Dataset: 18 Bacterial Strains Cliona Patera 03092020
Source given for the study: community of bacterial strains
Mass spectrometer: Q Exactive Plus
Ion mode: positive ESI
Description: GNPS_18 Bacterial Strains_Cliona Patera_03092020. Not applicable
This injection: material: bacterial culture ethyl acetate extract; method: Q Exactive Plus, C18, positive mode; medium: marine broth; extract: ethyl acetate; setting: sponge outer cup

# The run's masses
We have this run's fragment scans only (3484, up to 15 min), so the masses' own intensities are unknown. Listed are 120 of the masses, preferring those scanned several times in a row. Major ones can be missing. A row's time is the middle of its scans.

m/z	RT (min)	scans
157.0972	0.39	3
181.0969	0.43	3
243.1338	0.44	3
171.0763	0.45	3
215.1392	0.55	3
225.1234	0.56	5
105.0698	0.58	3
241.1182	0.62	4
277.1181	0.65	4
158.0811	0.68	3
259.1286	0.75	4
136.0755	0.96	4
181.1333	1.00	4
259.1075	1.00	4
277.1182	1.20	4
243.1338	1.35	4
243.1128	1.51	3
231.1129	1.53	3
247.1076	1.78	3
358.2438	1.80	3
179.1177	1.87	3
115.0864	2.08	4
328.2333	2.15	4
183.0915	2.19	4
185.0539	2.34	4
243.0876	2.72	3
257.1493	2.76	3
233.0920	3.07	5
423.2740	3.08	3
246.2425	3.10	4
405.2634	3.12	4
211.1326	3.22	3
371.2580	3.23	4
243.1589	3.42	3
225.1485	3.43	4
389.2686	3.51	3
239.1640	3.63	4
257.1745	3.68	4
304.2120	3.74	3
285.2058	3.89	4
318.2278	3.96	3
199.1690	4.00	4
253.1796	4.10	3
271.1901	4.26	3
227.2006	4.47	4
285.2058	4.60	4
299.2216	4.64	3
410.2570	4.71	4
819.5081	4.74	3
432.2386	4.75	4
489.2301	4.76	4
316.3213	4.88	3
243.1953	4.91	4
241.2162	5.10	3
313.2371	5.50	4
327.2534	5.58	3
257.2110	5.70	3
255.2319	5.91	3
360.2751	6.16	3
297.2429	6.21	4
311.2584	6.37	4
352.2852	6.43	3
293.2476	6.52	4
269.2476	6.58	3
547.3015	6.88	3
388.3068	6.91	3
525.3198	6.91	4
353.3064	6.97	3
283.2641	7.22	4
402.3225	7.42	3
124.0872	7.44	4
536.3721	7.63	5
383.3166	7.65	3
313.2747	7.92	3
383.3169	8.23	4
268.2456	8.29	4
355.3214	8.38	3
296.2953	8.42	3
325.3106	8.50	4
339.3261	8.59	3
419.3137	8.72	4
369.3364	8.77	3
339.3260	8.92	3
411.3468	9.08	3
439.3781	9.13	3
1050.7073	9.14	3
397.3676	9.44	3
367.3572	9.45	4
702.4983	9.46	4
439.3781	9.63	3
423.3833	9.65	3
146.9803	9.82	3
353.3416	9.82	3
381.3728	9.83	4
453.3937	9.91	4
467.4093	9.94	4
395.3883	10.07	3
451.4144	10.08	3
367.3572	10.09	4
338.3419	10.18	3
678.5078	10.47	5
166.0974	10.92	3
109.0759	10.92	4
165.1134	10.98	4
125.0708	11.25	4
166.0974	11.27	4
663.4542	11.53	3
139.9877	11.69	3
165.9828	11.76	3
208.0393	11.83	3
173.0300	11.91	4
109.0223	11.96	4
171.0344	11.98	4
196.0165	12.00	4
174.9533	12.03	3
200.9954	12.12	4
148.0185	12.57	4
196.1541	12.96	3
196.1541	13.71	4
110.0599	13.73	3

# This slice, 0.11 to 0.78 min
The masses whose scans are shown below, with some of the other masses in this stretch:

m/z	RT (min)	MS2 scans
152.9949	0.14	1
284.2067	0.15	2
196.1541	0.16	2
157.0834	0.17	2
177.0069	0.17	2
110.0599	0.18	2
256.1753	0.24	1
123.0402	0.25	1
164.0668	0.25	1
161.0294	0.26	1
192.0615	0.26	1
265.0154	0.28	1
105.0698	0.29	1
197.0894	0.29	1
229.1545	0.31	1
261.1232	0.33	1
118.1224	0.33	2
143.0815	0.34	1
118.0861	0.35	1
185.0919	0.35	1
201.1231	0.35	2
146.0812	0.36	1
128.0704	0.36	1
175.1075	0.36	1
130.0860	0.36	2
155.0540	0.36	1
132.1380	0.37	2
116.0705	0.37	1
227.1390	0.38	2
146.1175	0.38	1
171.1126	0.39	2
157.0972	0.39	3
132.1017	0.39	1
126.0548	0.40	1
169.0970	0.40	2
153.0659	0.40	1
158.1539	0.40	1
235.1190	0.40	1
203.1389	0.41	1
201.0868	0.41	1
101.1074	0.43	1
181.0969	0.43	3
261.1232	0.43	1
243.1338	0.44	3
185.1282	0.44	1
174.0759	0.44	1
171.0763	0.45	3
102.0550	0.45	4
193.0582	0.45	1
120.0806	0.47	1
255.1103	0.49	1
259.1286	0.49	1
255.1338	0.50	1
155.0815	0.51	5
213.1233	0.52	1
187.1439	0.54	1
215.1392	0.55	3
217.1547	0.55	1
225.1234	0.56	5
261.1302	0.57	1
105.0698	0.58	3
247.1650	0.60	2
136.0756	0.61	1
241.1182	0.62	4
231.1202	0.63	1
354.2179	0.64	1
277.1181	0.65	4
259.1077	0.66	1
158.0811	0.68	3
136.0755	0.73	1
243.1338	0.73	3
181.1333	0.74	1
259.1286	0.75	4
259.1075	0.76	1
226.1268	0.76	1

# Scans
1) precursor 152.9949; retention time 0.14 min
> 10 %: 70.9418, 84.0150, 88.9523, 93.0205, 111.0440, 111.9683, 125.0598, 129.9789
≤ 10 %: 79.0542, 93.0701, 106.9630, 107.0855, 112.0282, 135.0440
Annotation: Not annotated.

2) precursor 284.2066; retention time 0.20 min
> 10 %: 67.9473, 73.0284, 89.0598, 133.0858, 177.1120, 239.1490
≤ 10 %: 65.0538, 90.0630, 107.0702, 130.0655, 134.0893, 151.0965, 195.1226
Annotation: Likely formula C12H26O6 ([M+NH4]+, ion C12H30NO6+).
Fragment ions: m/z 73.0284 C3H5O2+; m/z 89.0598 C4H9O2+; m/z 107.0702 C4H11O3+; m/z 133.0858 C6H13O3+; m/z 151.0965 C6H15O4+; m/z 195.1226 C8H19O5+ (C4H11NO lost); m/z 239.1490 C10H23O6+ (C2H7N lost)
Chance of each structure for C12H26O6 [M+NH4]+: 3,6,9,12,15-Pentaoxaheptadecan-1-ol, CCOCCOCCOCCOCCOCCO (33%); something else (67%)

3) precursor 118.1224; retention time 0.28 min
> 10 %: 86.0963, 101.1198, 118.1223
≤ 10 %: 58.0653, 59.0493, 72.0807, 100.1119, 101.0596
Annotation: The ion is C6H16NO+.
Fragment ions: m/z 86.0963 C5H12N+ (CH4O lost); m/z 100.1119 C6H14N+ (H2O lost); m/z 118.1223 C6H16NO+ (precursor)
Chance of each structure for C6H15NO [M+H]+: N,N-diethylethanamine oxide, CC[N+]([O-])(CC)CC (11%); something else (89%)

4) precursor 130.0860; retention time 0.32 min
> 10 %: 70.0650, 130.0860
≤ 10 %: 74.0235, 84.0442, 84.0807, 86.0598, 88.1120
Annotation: Likely formula C6H11NO2 ([M+H]+, ion C6H12NO2+).
Fragment ions: m/z 70.0650 C4H8N+ (C2H4O2 lost); m/z 84.0442 C4H6NO+ (C2H6O lost); m/z 84.0807 C5H10N+ (CH2O2 lost); m/z 130.0860 C6H12NO2+ (precursor)

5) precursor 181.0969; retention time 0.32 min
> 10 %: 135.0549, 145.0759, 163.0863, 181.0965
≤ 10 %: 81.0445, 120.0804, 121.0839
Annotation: The ion is C9H13N2O2+.
Fragment ions: m/z 135.0549 C7H7N2O+ (C2H6O lost); m/z 145.0759 C9H9N2+ (2 H2O lost); m/z 163.0863 C9H11N2O+ (H2O lost); m/z 181.0965 C9H13N2O2+ (precursor)

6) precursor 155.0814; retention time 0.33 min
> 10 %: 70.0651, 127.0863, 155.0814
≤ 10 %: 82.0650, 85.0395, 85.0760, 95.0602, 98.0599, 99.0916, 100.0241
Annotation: The ion is C7H11N2O2+. Likely class: Carboxylic acids and derivatives.
Fragment ions: m/z 70.0651 C4H8N+ (C3H3NO2 lost); m/z 82.0650 C5H8N+ (C2H3NO2 lost); m/z 85.0395 C3H5N2O+ (C4H6O lost); m/z 98.0599 C5H8NO+ (C2H3NO lost); m/z 99.0916 C5H11N2+ (C2O2 lost); m/z 127.0863 C6H11N2O+ (CO lost); m/z 155.0814 C7H11N2O2+ (precursor)

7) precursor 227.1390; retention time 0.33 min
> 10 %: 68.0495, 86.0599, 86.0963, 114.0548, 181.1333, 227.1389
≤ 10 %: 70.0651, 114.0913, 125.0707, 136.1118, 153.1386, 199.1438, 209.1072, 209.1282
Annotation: Likely formula C11H18N2O3 ([M+H]+, ion C11H19N2O3+). Likely class: Carboxylic acids and derivatives.
Fragment ions: m/z 68.0495 C4H6N+; m/z 70.0651 C4H8N+; m/z 86.0599 C4H8NO+; m/z 86.0963 C5H12N+; m/z 114.0548 C5H8NO2+; m/z 114.0913 C6H12NO+; m/z 125.0707 C6H9N2O+; m/z 136.1118 C9H14N+ (C2H5NO3 lost); m/z 153.1386 C9H17N2+ (C2H2O3 lost); m/z 181.1333 C10H17N2O+ (CH2O2 lost); m/z 199.1438 C10H19N2O2+ (CO lost); m/z 209.1282 C11H17N2O2+ (H2O lost); m/z 227.1389 C11H19N2O3+ (precursor)
Chance of each structure for C11H18N2O3 [M+H]+: CC(C)CC1NC(=O)C2C(O)CCN2C1=O (27%); cyclo(L-Leu-L-4-Hyp), CC(C)CC1NC(=O)C2CC(O)CN2C1=O (12%); cyclo(2-Hydroxy-Pro-Leu), CC(C)CC1NC(=O)C2(O)CCCN2C1=O (9%); CCC(C)C1NC(=O)C2C(O)CCN2C1=O (6%); CC(C)CC1N=C(O)C2CCC(O)N2C1=O (6%); something else (40%)

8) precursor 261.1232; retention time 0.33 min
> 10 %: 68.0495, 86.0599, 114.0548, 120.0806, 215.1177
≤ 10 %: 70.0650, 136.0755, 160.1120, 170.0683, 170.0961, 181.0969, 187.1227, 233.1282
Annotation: Tentative: cyclo(Phe-4-Hyp) (C14H16N2O3, [M+H]+), O=C1NC(Cc2ccccc2)C(=O)N2CC(O)CC12, or a close isomer. Ambiguous: cyclo(-L-Phe-D-6-Hyp) (O=C1C(Cc2ccccc2)NC(=O)C2(O)CCCN12) fits too.
Fragment ions: m/z 68.0495 C4H6N+; m/z 70.0650 C4H8N+; m/z 86.0599 C4H8NO+; m/z 114.0548 C5H8NO2+; m/z 120.0806 C8H10N+; m/z 160.1120 C11H14N+; m/z 187.1227 C12H15N2+ (C2H2O3 lost); m/z 215.1177 C13H15N2O+ (CH2O2 lost)

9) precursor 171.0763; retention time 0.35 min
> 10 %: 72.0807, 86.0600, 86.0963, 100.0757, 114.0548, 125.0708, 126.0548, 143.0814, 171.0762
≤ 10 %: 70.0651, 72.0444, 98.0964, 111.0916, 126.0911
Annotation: The ion is C7H11N2O3+.
Fragment ions: m/z 70.0651 C4H8N+; m/z 72.0444 C3H6NO+ (C4H5NO2 lost); m/z 72.0807 C4H10N+ (C3HNO3 lost); m/z 86.0600 C4H8NO+ (C3H3NO2 lost); m/z 100.0757 C5H10NO+ (C2HNO2 lost); m/z 114.0548 C5H8NO2+ (C2H3NO lost); m/z 125.0708 C6H9N2O+ (CH2O2 lost); m/z 126.0548 C6H8NO2+ (CH3NO lost); m/z 143.0814 C6H11N2O2+ (CO lost); m/z 171.0762 C7H11N2O3+ (precursor)

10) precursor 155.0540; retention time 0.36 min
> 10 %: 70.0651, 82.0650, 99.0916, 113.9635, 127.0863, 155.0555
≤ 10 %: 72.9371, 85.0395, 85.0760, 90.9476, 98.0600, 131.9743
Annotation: Small ions: 85.0395 C3H5N2O+.

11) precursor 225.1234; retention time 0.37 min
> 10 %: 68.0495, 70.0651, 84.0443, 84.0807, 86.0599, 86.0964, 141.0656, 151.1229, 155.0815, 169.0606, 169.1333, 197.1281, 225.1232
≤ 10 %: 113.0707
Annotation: The ion is C11H17N2O3+.
Fragment ions: m/z 68.0495 C4H6N+; m/z 70.0651 C4H8N+; m/z 84.0443 C4H6NO+; m/z 84.0807 C5H10N+; m/z 86.0599 C4H8NO+; m/z 86.0964 C5H12N+; m/z 113.0707 C5H9N2O+; m/z 141.0656 C6H9N2O2+ (C5H8O lost); m/z 151.1229 C9H15N2+ (C2H2O3 lost); m/z 155.0815 C7H11N2O2+ (C4H6O lost); m/z 169.0606 C7H9N2O3+ (C4H8 lost); m/z 169.1333 C9H17N2O+ (C2O2 lost); m/z 197.1281 C10H17N2O2+ (CO lost); m/z 225.1232 C11H17N2O3+ (precursor)

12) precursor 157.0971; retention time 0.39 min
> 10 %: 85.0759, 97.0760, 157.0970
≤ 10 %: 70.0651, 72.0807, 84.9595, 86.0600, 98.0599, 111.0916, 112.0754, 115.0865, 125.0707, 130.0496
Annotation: Likely formula C7H12N2O2 ([M+H]+, ion C7H13N2O2+).
Fragment ions: m/z 72.0807 C4H10N+ (C3H3NO2 lost); m/z 85.0759 C4H9N2+ (C3H4O2 lost); m/z 97.0760 C5H9N2+ (C2H4O2 lost); m/z 111.0916 C6H11N2+ (CH2O2 lost); m/z 125.0707 C6H9N2O+ (CH4O lost); m/z 157.0970 C7H13N2O2+ (precursor)
Chance of each structure for C7H12N2O2 [M+H]+: N-(3-cyanopropyl)-2-methoxyacetamide, COCC(=O)NCCCC#N (14%); something else (86%)

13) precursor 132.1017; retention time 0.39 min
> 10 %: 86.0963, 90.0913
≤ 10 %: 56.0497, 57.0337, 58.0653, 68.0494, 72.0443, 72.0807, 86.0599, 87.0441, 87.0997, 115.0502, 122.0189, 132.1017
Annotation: [M+H]+ of C6H13NO2; a weak lead is Leucine, CC(C)CC(N)C(=O)O or something close to it. Likely class: Carboxylic acids and derivatives.
Fragment ions: m/z 57.0337 C3H5O+ (C3H9NO lost); m/z 58.0653 C3H8N+ (C3H6O2 lost); m/z 72.0443 C3H6NO+ (C3H8O lost); m/z 72.0807 C4H10N+ (C2H4O2 lost); m/z 86.0599 C4H8NO+ (C2H6O lost); m/z 86.0963 C5H12N+ (CH2O2 lost); m/z 87.0441 C4H7O2+ (C2H7N lost); m/z 90.0913 C4H12NO+ (C2H2O lost); m/z 132.1017 C6H14NO2+ (precursor)

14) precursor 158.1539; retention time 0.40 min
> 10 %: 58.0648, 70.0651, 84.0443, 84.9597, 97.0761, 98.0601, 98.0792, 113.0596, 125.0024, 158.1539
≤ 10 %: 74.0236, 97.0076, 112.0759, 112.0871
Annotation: Best ion formula, uncertain: C9H20NO+.

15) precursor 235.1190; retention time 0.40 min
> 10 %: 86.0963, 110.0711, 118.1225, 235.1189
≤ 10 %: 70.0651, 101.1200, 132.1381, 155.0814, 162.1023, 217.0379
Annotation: Best ion formula, uncertain: C11H15N4O2+.

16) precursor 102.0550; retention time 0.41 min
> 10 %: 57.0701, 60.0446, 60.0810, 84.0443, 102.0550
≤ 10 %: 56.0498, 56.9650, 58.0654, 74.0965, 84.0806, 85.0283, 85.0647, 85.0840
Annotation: The ion is C4H8NO2+.
Fragment ions: m/z 56.0498 C3H6N+ (CH2O2 lost); m/z 60.0446 C2H6NO+ (C2H2O lost); m/z 84.0443 C4H6NO+ (H2O lost); m/z 102.0550 C4H8NO2+ (precursor)

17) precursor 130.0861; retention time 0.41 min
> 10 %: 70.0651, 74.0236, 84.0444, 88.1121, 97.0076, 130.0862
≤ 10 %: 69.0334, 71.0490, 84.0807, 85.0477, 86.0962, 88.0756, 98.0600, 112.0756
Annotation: Likely formula C6H11NO2 ([M+H]+, ion C6H12NO2+).
Fragment ions: m/z 70.0651 C4H8N+ (C2H4O2 lost); m/z 71.0490 C4H7O+ (C2H5NO lost); m/z 74.0236 C2H4NO2+ (C4H8 lost); m/z 84.0444 C4H6NO+ (C2H6O lost); m/z 84.0807 C5H10N+ (CH2O2 lost); m/z 86.0962 C5H12N+ (CO2 lost); m/z 112.0756 C6H10NO+ (H2O lost); m/z 130.0862 C6H12NO2+ (precursor)

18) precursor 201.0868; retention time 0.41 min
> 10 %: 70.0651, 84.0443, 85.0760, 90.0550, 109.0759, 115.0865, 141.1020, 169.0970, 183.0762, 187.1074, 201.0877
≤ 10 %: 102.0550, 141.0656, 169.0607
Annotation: The ion is C8H13N2O4+.
Fragment ions: m/z 70.0651 C4H8N+; m/z 84.0443 C4H6NO+; m/z 85.0760 C4H9N2+; m/z 90.0550 C3H8NO2+; m/z 102.0550 C4H8NO2+ (C4H5NO2 lost); m/z 109.0759 C6H9N2+ (C2H4O4 lost); m/z 115.0865 C5H11N2O+ (C3H2O3 lost); m/z 141.0656 C6H9N2O2+ (C2H4O2 lost); m/z 169.0607 C7H9N2O3+ (CH4O lost); m/z 183.0762 C8H11N2O3+ (H2O lost); m/z 201.0877 C8H13N2O4+ (precursor)
Chance of each structure: 3-oxo-3-[(2-oxopiperidin-3-yl)amino]propanoic acid, O=C(O)CC(=O)NC1CCCNC1=O as [M+H]+ (17%); NCCCC(NC(=O)CC(=O)O)C(=O)O as [M+H-H2O]+ (in silico) (5%); something else (78%)

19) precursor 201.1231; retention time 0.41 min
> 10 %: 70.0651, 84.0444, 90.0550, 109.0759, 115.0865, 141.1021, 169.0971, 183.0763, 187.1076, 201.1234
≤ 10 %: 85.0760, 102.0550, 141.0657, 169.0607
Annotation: Best ion formula, uncertain: C9H17N2O3+.
Fragment ions: m/z 70.0651 C4H8N+; m/z 84.0444 C4H6NO+; m/z 85.0760 C4H9N2+; m/z 90.0550 C3H8NO2+; m/z 102.0550 C4H8NO2+ (C5H9NO lost); m/z 109.0759 C6H9N2+ (C3H8O3 lost); m/z 115.0865 C5H11N2O+ (C4H6O2 lost); m/z 141.0657 C6H9N2O2+ (C3H8O lost); m/z 141.1021 C7H13N2O+ (C2H4O2 lost); m/z 169.0971 C8H13N2O2+ (CH4O lost); m/z 187.1076 C8H15N2O3+ (CH2 lost); m/z 201.1234 C9H17N2O3+ (precursor)

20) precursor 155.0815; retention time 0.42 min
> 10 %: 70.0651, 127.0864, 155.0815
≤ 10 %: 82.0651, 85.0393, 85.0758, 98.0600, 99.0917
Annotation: The ion is C7H11N2O2+. Likely class: Carboxylic acids and derivatives.
Fragment ions: m/z 70.0651 C4H8N+ (C3H3NO2 lost); m/z 82.0651 C5H8N+ (C2H3NO2 lost); m/z 85.0758 C4H9N2+ (C3H2O2 lost); m/z 98.0600 C5H8NO+ (C2H3NO lost); m/z 99.0917 C5H11N2+ (C2O2 lost); m/z 127.0864 C6H11N2O+ (CO lost); m/z 155.0815 C7H11N2O2+ (precursor)

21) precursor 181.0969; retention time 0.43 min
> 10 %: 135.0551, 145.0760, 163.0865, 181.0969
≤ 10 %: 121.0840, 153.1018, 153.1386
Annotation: The ion is C9H13N2O2+.
Fragment ions: m/z 135.0551 C7H7N2O+ (C2H6O lost); m/z 145.0760 C9H9N2+ (2 H2O lost); m/z 163.0865 C9H11N2O+ (H2O lost); m/z 181.0969 C9H13N2O2+ (precursor)

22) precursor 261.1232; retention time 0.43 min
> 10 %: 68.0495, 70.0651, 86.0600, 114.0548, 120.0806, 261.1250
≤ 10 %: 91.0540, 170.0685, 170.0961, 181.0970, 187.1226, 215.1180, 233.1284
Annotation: Likely cyclo(-L-Phe-D-6-Hyp), O=C1C(Cc2ccccc2)N=C(O)C2(O)CCCN12 or a close isomer (C14H16N2O3, [M+H]+). Likely class: Carboxylic acids and derivatives.
Fragment ions: m/z 68.0495 C4H6N+; m/z 70.0651 C4H8N+; m/z 86.0600 C4H8NO+; m/z 114.0548 C5H8NO2+; m/z 120.0806 C8H10N+; m/z 170.0961 C12H12N+ (C2H5NO3 lost); m/z 181.0970 C9H13N2O2+ (C5H4O lost); m/z 187.1226 C12H15N2+ (C2H2O3 lost); m/z 215.1180 C13H15N2O+ (CH2O2 lost); m/z 233.1284 C13H17N2O2+ (CO lost); m/z 261.1250 C14H17N2O3+ (precursor)

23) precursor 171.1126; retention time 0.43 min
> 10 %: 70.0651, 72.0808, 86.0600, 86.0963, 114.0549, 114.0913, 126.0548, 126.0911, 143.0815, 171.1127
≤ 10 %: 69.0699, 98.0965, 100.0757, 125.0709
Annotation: The ion is C8H15N2O2+.
Fragment ions: m/z 69.0699 C5H9+; m/z 70.0651 C4H8N+; m/z 72.0808 C4H10N+ (C4H5NO2 lost); m/z 86.0600 C4H8NO+ (C4H7NO lost); m/z 86.0963 C5H12N+ (C3H3NO2 lost); m/z 98.0965 C6H12N+ (C2H3NO2 lost); m/z 100.0757 C5H10NO+ (C3H5NO lost); m/z 114.0549 C5H8NO2+ (C3H7N lost); m/z 114.0913 C6H12NO+ (C2H3NO lost); m/z 125.0709 C6H9N2O+ (C2H6O lost); m/z 126.0548 C6H8NO2+ (C2H7N lost); m/z 126.0911 C7H12NO+ (CH3NO lost); m/z 143.0815 C6H11N2O2+ (C2H4 lost); m/z 171.1127 C8H15N2O2+ (precursor)

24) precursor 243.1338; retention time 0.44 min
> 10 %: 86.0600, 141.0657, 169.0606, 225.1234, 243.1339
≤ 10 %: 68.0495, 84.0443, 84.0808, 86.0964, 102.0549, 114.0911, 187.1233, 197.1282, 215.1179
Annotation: Likely formula C11H18N2O4 ([M+H]+, ion C11H19N2O4+). Likely class: Carboxylic acids and derivatives.
Fragment ions: m/z 68.0495 C4H6N+; m/z 84.0443 C4H6NO+; m/z 84.0808 C5H10N+; m/z 86.0600 C4H8NO+; m/z 86.0964 C5H12N+; m/z 102.0549 C4H8NO2+; m/z 141.0657 C6H9N2O2+; m/z 169.0606 C7H9N2O3+ (C4H10O lost); m/z 197.1282 C10H17N2O2+ (CH2O2 lost); m/z 225.1234 C11H17N2O3+ (H2O lost); m/z 243.1339 C11H19N2O4+ (precursor)
Chance of each structure for C11H18N2O4 [M+H]+: CC(C)CC1NC(=O)C2(O)CC(O)CN2C1=O (9%); CC(C)CC1NC(=O)C2(O)C(O)CCN2C1=O (in silico) (6%); Matsudipeptide B, CCC(C)C1NC(=O)C2(OO)CCCN2C1=O (5%); Actinozine A, CC(C)CC1NC(=O)C2(OO)CCCN2C1=O (3%); something else (77%)

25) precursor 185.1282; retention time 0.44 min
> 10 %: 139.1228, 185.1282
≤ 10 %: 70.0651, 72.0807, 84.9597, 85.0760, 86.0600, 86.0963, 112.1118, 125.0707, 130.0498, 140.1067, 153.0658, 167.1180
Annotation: Best ion formula, uncertain: C9H17N2O2+.
Fragment ions: m/z 70.0651 C4H8N+; m/z 72.0807 C4H10N+; m/z 86.0600 C4H8NO+ (C5H9NO lost); m/z 86.0963 C5H12N+ (C4H5NO2 lost); m/z 139.1228 C8H15N2+ (CH2O2 lost); m/z 185.1282 C9H17N2O2+ (precursor)

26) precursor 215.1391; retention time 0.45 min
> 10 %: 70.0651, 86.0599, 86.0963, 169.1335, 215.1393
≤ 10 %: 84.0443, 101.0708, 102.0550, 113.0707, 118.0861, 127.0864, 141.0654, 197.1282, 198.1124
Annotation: Likely formula C10H18N2O3 ([M+H]+, ion C10H19N2O3+).
Fragment ions: m/z 70.0651 C4H8N+; m/z 84.0443 C4H6NO+; m/z 86.0599 C4H8NO+; m/z 86.0963 C5H12N+; m/z 101.0708 C4H9N2O+; m/z 102.0550 C4H8NO2+; m/z 113.0707 C5H9N2O+; m/z 118.0861 C5H12NO2+ (C5H7NO lost); m/z 127.0864 C6H11N2O+ (C4H8O2 lost); m/z 141.0654 C6H9N2O2+ (C4H10O lost); m/z 169.1335 C9H17N2O+ (CH2O2 lost); m/z 197.1282 C10H17N2O2+ (H2O lost); m/z 198.1124 C10H16NO3+ (NH3 lost); m/z 215.1393 C10H19N2O3+ (precursor)

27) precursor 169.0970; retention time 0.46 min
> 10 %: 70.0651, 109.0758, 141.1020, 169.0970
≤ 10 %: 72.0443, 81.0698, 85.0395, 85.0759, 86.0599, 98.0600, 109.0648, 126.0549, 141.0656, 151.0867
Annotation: The ion is C8H13N2O2+. Possibly formed in the source.
Fragment ions: m/z 70.0651 C4H8N+ (C4H5NO2 lost); m/z 72.0443 C3H6NO+ (C5H7NO lost); m/z 81.0698 C6H9+ (C2H4N2O2 lost); m/z 85.0395 C3H5N2O+ (C5H8O lost); m/z 85.0759 C4H9N2+ (C4H4O2 lost); m/z 86.0599 C4H8NO+ (C4H5NO lost); m/z 98.0600 C5H8NO+ (C3H5NO lost); m/z 109.0648 C7H9O+ (CH4N2O lost); m/z 109.0758 C6H9N2+ (C2H4O2 lost); m/z 126.0549 C6H8NO2+ (C2H5N lost); m/z 141.0656 C6H9N2O2+ (C2H4 lost); m/z 141.1020 C7H13N2O+ (CO lost); m/z 151.0867 C8H11N2O+ (H2O lost); m/z 169.0970 C8H13N2O2+ (precursor)

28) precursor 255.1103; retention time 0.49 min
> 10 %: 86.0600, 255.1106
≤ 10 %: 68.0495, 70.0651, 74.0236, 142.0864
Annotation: Likely formula C10H20N2O3 ([M+K]+, ion C10H20KN2O3+). Likely class: Carboxylic acids and derivatives. Another ion of the same compound would help confirm this.
Fragment ions: m/z 68.0495 C4H6N+; m/z 86.0600 C4H8NO+; m/z 255.1106 C10H20KN2O3+ (precursor)

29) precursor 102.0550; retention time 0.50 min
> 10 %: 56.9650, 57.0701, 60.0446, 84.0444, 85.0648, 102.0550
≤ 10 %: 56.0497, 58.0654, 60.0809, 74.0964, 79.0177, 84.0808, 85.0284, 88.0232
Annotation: The ion is C4H8NO2+.
Fragment ions: m/z 56.0497 C3H6N+ (CH2O2 lost); m/z 58.0654 C3H8N+ (CO2 lost); m/z 60.0446 C2H6NO+ (C2H2O lost); m/z 84.0444 C4H6NO+ (H2O lost); m/z 102.0550 C4H8NO2+ (precursor)

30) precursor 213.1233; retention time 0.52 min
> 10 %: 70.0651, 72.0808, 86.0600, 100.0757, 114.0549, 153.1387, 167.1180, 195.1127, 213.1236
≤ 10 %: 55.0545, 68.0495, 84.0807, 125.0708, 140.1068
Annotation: The ion is C10H17N2O3+. Likely class: Carboxylic acids and derivatives.
Fragment ions: m/z 55.0545 C4H7+; m/z 68.0495 C4H6N+; m/z 70.0651 C4H8N+; m/z 72.0808 C4H10N+; m/z 84.0807 C5H10N+; m/z 86.0600 C4H8NO+; m/z 100.0757 C5H10NO+; m/z 114.0549 C5H8NO2+ (C5H9NO lost); m/z 125.0708 C6H9N2O+ (C4H8O2 lost); m/z 140.1068 C8H14NO+ (C2H3NO2 lost); m/z 167.1180 C9H15N2O+ (CH2O2 lost); m/z 195.1127 C10H15N2O2+ (H2O lost); m/z 213.1236 C10H17N2O3+ (precursor)

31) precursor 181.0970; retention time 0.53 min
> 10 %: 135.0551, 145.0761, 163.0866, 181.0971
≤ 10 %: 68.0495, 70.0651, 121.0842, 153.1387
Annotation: The ion is C9H13N2O2+.
Fragment ions: m/z 135.0551 C7H7N2O+ (C2H6O lost); m/z 145.0761 C9H9N2+ (2 H2O lost); m/z 163.0866 C9H11N2O+ (H2O lost); m/z 181.0971 C9H13N2O2+ (precursor)

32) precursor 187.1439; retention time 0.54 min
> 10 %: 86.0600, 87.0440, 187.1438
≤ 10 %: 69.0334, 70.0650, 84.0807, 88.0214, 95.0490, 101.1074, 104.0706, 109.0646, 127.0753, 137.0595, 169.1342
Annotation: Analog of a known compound (O=C(O)CCCNC1CCCCC1); mass difference +0.9952, +N -CH. Formula C9H18N2O2, [M+H]+. The formula is firmer than the structure.
Fragment ions: m/z 69.0334 C4H5O+; m/z 84.0807 C5H10N+; m/z 86.0600 C4H8NO+; m/z 87.0440 C4H7O2+; m/z 101.1074 C5H13N2+ (C4H6O2 lost); m/z 104.0706 C4H10NO2+ (C5H9N lost); m/z 187.1438 C9H19N2O2+ (precursor)

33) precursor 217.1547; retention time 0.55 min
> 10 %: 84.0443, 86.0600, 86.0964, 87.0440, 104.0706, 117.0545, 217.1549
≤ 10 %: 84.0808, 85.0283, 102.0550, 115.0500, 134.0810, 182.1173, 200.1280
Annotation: Comes out with scan 28, and together they fit one molecule, C10H20N2O3, as [M+K]+ there and [M+H]+ here. The ion is then C10H21N2O3+.
Fragment ions: m/z 84.0443 C4H6NO+; m/z 84.0808 C5H10N+; m/z 85.0283 C4H5O2+; m/z 86.0600 C4H8NO+; m/z 86.0964 C5H12N+; m/z 102.0550 C4H8NO2+; m/z 104.0706 C4H10NO2+; m/z 217.1549 C10H21N2O3+ (precursor)

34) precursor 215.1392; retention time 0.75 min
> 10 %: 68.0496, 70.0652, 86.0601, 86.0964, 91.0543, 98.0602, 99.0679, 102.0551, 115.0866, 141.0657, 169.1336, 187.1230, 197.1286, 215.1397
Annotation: Likely formula C10H18N2O3 ([M+H]+, ion C10H19N2O3+).
Fragment ions: m/z 68.0496 C4H6N+; m/z 70.0652 C4H8N+; m/z 86.0601 C4H8NO+; m/z 86.0964 C5H12N+; m/z 91.0543 C7H7+; m/z 98.0602 C5H8NO+; m/z 102.0551 C4H8NO2+; m/z 115.0866 C5H11N2O+; m/z 141.0657 C6H9N2O2+ (C4H10O lost); m/z 169.1336 C9H17N2O+ (CH2O2 lost); m/z 197.1286 C10H17N2O2+ (H2O lost); m/z 215.1397 C10H19N2O3+ (precursor)
Chance of each structure for C10H18N2O3 [M+H]+: CC(C)CC1NC(=O)C(C(C)O)NC1=O (10%); something else (90%)

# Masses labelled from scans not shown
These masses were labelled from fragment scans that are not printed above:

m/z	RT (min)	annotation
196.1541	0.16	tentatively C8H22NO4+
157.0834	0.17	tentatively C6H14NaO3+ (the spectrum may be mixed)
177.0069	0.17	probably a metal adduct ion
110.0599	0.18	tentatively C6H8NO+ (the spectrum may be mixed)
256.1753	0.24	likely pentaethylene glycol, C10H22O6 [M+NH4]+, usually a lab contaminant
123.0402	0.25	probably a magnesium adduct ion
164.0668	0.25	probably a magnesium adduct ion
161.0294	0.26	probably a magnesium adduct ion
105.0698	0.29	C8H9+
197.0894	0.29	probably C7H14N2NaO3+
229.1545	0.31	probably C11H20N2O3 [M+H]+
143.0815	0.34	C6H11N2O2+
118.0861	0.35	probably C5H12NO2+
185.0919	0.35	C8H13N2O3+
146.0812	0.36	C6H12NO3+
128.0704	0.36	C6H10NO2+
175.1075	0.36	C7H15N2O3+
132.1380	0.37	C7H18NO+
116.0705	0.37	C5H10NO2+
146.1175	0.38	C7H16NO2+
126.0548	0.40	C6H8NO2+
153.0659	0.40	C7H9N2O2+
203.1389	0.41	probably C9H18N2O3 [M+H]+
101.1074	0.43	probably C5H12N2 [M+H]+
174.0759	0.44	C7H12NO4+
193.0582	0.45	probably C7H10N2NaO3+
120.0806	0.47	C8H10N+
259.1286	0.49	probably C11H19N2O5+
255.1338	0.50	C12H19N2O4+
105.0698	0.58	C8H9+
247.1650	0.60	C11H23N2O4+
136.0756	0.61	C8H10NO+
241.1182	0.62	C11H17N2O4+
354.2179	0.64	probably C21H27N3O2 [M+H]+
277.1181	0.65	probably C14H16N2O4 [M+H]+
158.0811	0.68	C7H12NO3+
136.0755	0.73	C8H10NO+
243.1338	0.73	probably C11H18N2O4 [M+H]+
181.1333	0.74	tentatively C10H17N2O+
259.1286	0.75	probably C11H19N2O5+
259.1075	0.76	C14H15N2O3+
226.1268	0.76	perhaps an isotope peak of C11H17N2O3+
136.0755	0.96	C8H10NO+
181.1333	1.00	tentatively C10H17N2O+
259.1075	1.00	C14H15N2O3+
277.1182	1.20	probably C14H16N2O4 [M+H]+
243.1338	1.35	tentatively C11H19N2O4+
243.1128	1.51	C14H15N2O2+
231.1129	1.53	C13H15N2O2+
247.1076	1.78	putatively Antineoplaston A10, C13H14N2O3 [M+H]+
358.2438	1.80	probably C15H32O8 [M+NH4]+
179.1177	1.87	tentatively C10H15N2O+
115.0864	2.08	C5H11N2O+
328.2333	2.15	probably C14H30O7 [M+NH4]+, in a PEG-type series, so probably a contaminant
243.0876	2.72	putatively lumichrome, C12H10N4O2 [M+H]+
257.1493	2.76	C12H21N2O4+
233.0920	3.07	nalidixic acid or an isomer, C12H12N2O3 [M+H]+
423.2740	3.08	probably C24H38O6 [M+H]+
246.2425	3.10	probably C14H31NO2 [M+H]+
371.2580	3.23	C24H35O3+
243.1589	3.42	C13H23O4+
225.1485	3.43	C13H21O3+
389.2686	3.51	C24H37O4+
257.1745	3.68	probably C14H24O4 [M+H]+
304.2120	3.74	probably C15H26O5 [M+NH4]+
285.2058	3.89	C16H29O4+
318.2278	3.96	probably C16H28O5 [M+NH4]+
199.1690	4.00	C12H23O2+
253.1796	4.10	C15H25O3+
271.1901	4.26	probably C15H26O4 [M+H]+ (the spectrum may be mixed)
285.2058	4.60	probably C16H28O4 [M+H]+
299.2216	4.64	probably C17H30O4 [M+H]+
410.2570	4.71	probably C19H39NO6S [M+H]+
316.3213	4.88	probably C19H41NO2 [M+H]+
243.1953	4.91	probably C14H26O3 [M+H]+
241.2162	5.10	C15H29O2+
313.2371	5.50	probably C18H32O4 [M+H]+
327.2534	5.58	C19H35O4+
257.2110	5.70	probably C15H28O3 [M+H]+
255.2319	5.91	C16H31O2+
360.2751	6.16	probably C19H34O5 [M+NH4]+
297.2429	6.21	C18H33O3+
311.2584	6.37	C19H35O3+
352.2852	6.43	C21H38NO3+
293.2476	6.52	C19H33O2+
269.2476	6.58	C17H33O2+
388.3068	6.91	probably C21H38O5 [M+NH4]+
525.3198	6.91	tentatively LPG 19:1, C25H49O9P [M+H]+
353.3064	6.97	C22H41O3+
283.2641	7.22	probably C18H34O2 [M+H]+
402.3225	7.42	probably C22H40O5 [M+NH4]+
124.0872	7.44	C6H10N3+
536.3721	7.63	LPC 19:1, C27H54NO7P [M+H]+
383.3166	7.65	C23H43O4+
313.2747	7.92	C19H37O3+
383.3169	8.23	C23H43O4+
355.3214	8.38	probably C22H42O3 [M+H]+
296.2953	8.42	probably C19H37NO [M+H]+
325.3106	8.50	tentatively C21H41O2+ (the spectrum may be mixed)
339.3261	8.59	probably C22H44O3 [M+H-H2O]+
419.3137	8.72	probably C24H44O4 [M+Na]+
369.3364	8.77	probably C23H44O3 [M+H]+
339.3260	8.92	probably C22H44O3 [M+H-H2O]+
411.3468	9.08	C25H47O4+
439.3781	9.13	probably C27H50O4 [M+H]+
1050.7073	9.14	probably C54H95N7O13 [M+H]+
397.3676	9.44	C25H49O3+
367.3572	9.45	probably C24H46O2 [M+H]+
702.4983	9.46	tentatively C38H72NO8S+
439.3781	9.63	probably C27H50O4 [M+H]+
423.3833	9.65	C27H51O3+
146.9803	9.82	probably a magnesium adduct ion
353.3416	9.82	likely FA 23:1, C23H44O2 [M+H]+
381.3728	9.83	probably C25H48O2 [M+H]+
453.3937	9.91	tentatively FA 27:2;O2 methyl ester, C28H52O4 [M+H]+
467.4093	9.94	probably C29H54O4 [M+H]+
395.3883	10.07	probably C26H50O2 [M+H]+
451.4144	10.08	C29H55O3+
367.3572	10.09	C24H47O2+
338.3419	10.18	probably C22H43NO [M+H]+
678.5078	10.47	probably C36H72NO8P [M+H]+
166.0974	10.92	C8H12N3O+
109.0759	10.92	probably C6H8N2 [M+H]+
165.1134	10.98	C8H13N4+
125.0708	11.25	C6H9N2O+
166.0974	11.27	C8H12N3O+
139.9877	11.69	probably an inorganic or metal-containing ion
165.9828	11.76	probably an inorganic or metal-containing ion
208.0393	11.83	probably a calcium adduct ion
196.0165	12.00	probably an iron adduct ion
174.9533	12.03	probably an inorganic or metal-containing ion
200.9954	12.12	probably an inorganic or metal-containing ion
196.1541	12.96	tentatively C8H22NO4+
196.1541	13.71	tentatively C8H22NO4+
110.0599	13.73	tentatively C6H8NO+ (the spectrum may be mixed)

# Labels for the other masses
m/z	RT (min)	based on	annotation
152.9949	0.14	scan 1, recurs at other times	not assigned (perhaps background, or a peak's tail)
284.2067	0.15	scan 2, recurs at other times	probably C12H26O6 [M+NH4]+ (perhaps background, or a peak's tail)
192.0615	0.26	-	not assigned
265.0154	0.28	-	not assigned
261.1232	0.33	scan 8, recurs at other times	tentatively cyclo(Phe-4-Hyp) or an isomer, C14H16N2O3 [M+H]+ (perhaps background, or a peak's tail)
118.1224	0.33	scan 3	C6H16NO+
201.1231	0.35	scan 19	tentatively C9H17N2O3+
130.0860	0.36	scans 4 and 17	probably C6H11NO2 [M+H]+
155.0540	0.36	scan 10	not assigned
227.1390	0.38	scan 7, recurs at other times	probably C11H18N2O3 [M+H]+ (perhaps background, or a peak's tail)
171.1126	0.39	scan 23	C8H15N2O2+
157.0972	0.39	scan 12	probably C7H12N2O2 [M+H]+
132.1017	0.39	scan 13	tentatively Leucine or an isomer, C6H13NO2 [M+H]+
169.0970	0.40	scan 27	C8H13N2O2+
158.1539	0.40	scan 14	tentatively C9H20NO+
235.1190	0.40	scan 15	tentatively C11H15N4O2+
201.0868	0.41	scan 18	C8H13N2O4+
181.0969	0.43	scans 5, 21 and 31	C9H13N2O2+
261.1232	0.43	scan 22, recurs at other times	likely cyclo(-L-Phe-D-6-Hyp) or an isomer, C14H16N2O3 [M+H]+ (perhaps background, or a peak's tail)
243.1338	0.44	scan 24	probably C11H18N2O4 [M+H]+
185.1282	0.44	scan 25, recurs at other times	tentatively C9H17N2O2+ (perhaps background, or a peak's tail)
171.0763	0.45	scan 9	C7H11N2O3+
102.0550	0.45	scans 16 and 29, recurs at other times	C4H8NO2+ (perhaps background, or a peak's tail)
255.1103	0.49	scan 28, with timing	probably [M+K]+ of the molecule that gives 217.1547 (C10H20N2O3)
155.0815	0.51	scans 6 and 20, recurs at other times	C7H11N2O2+ (perhaps background, or a peak's tail)
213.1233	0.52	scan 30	C10H17N2O3+
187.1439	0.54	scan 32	probably C9H18N2O2 [M+H]+
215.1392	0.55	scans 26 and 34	probably C10H18N2O3 [M+H]+
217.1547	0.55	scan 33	probably C10H20N2O3 [M+H]+
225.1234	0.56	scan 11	C11H17N2O3+
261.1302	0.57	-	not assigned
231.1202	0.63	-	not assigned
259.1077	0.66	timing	probably [M+H-H2O]+ of the molecule that gives 277.1181 (C14H16N2O4)
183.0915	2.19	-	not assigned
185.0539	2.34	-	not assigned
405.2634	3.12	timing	probably [M+H-H2O]+ of the molecule that gives 423.2740 (C24H38O6)
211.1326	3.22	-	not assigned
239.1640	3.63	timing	probably [M+H-H2O]+ of the molecule that gives 257.1745 (C14H24O4)
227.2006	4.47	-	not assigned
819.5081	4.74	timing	probably [2M+H]+ of the molecule that gives 410.2570 (C19H39NO6S)
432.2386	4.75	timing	probably [M+Na]+ of the molecule that gives 410.2570 (C19H39NO6S)
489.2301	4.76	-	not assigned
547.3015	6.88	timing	probably [M+Na]+ of the molecule that gives 525.3198 (tentatively LPG 19:1)
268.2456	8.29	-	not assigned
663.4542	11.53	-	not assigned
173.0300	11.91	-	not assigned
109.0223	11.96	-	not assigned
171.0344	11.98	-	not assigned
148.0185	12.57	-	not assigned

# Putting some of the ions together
- At 0.55 min, 2 masses probably come from one molecule, C10H20N2O3: 217.1547 [M+H]+ and 255.1103 [M+K]+.
- At 0.65 min, 2 masses probably come from one molecule, C14H16N2O4: 277.1181 [M+H]+ and 259.1077 [M+H-H2O]+.
- At 3.08 min, 2 masses probably come from one molecule, C24H38O6: 423.2740 [M+H]+ and 405.2634 [M+H-H2O]+.
- At 3.68 min, 2 masses probably come from one molecule, C14H24O4: 257.1745 [M+H]+ and 239.1640 [M+H-H2O]+.
- At 4.71 min, 3 masses probably come from one molecule, C19H39NO6S: 410.2570 [M+H]+, 432.2386 [M+Na]+ and 819.5081 [2M+H]+.
- At 6.91 min, 2 masses probably come from one molecule, tentatively LPG 19:1 (C25H49O9P): 525.3198 [M+H]+ and 547.3015 [M+Na]+.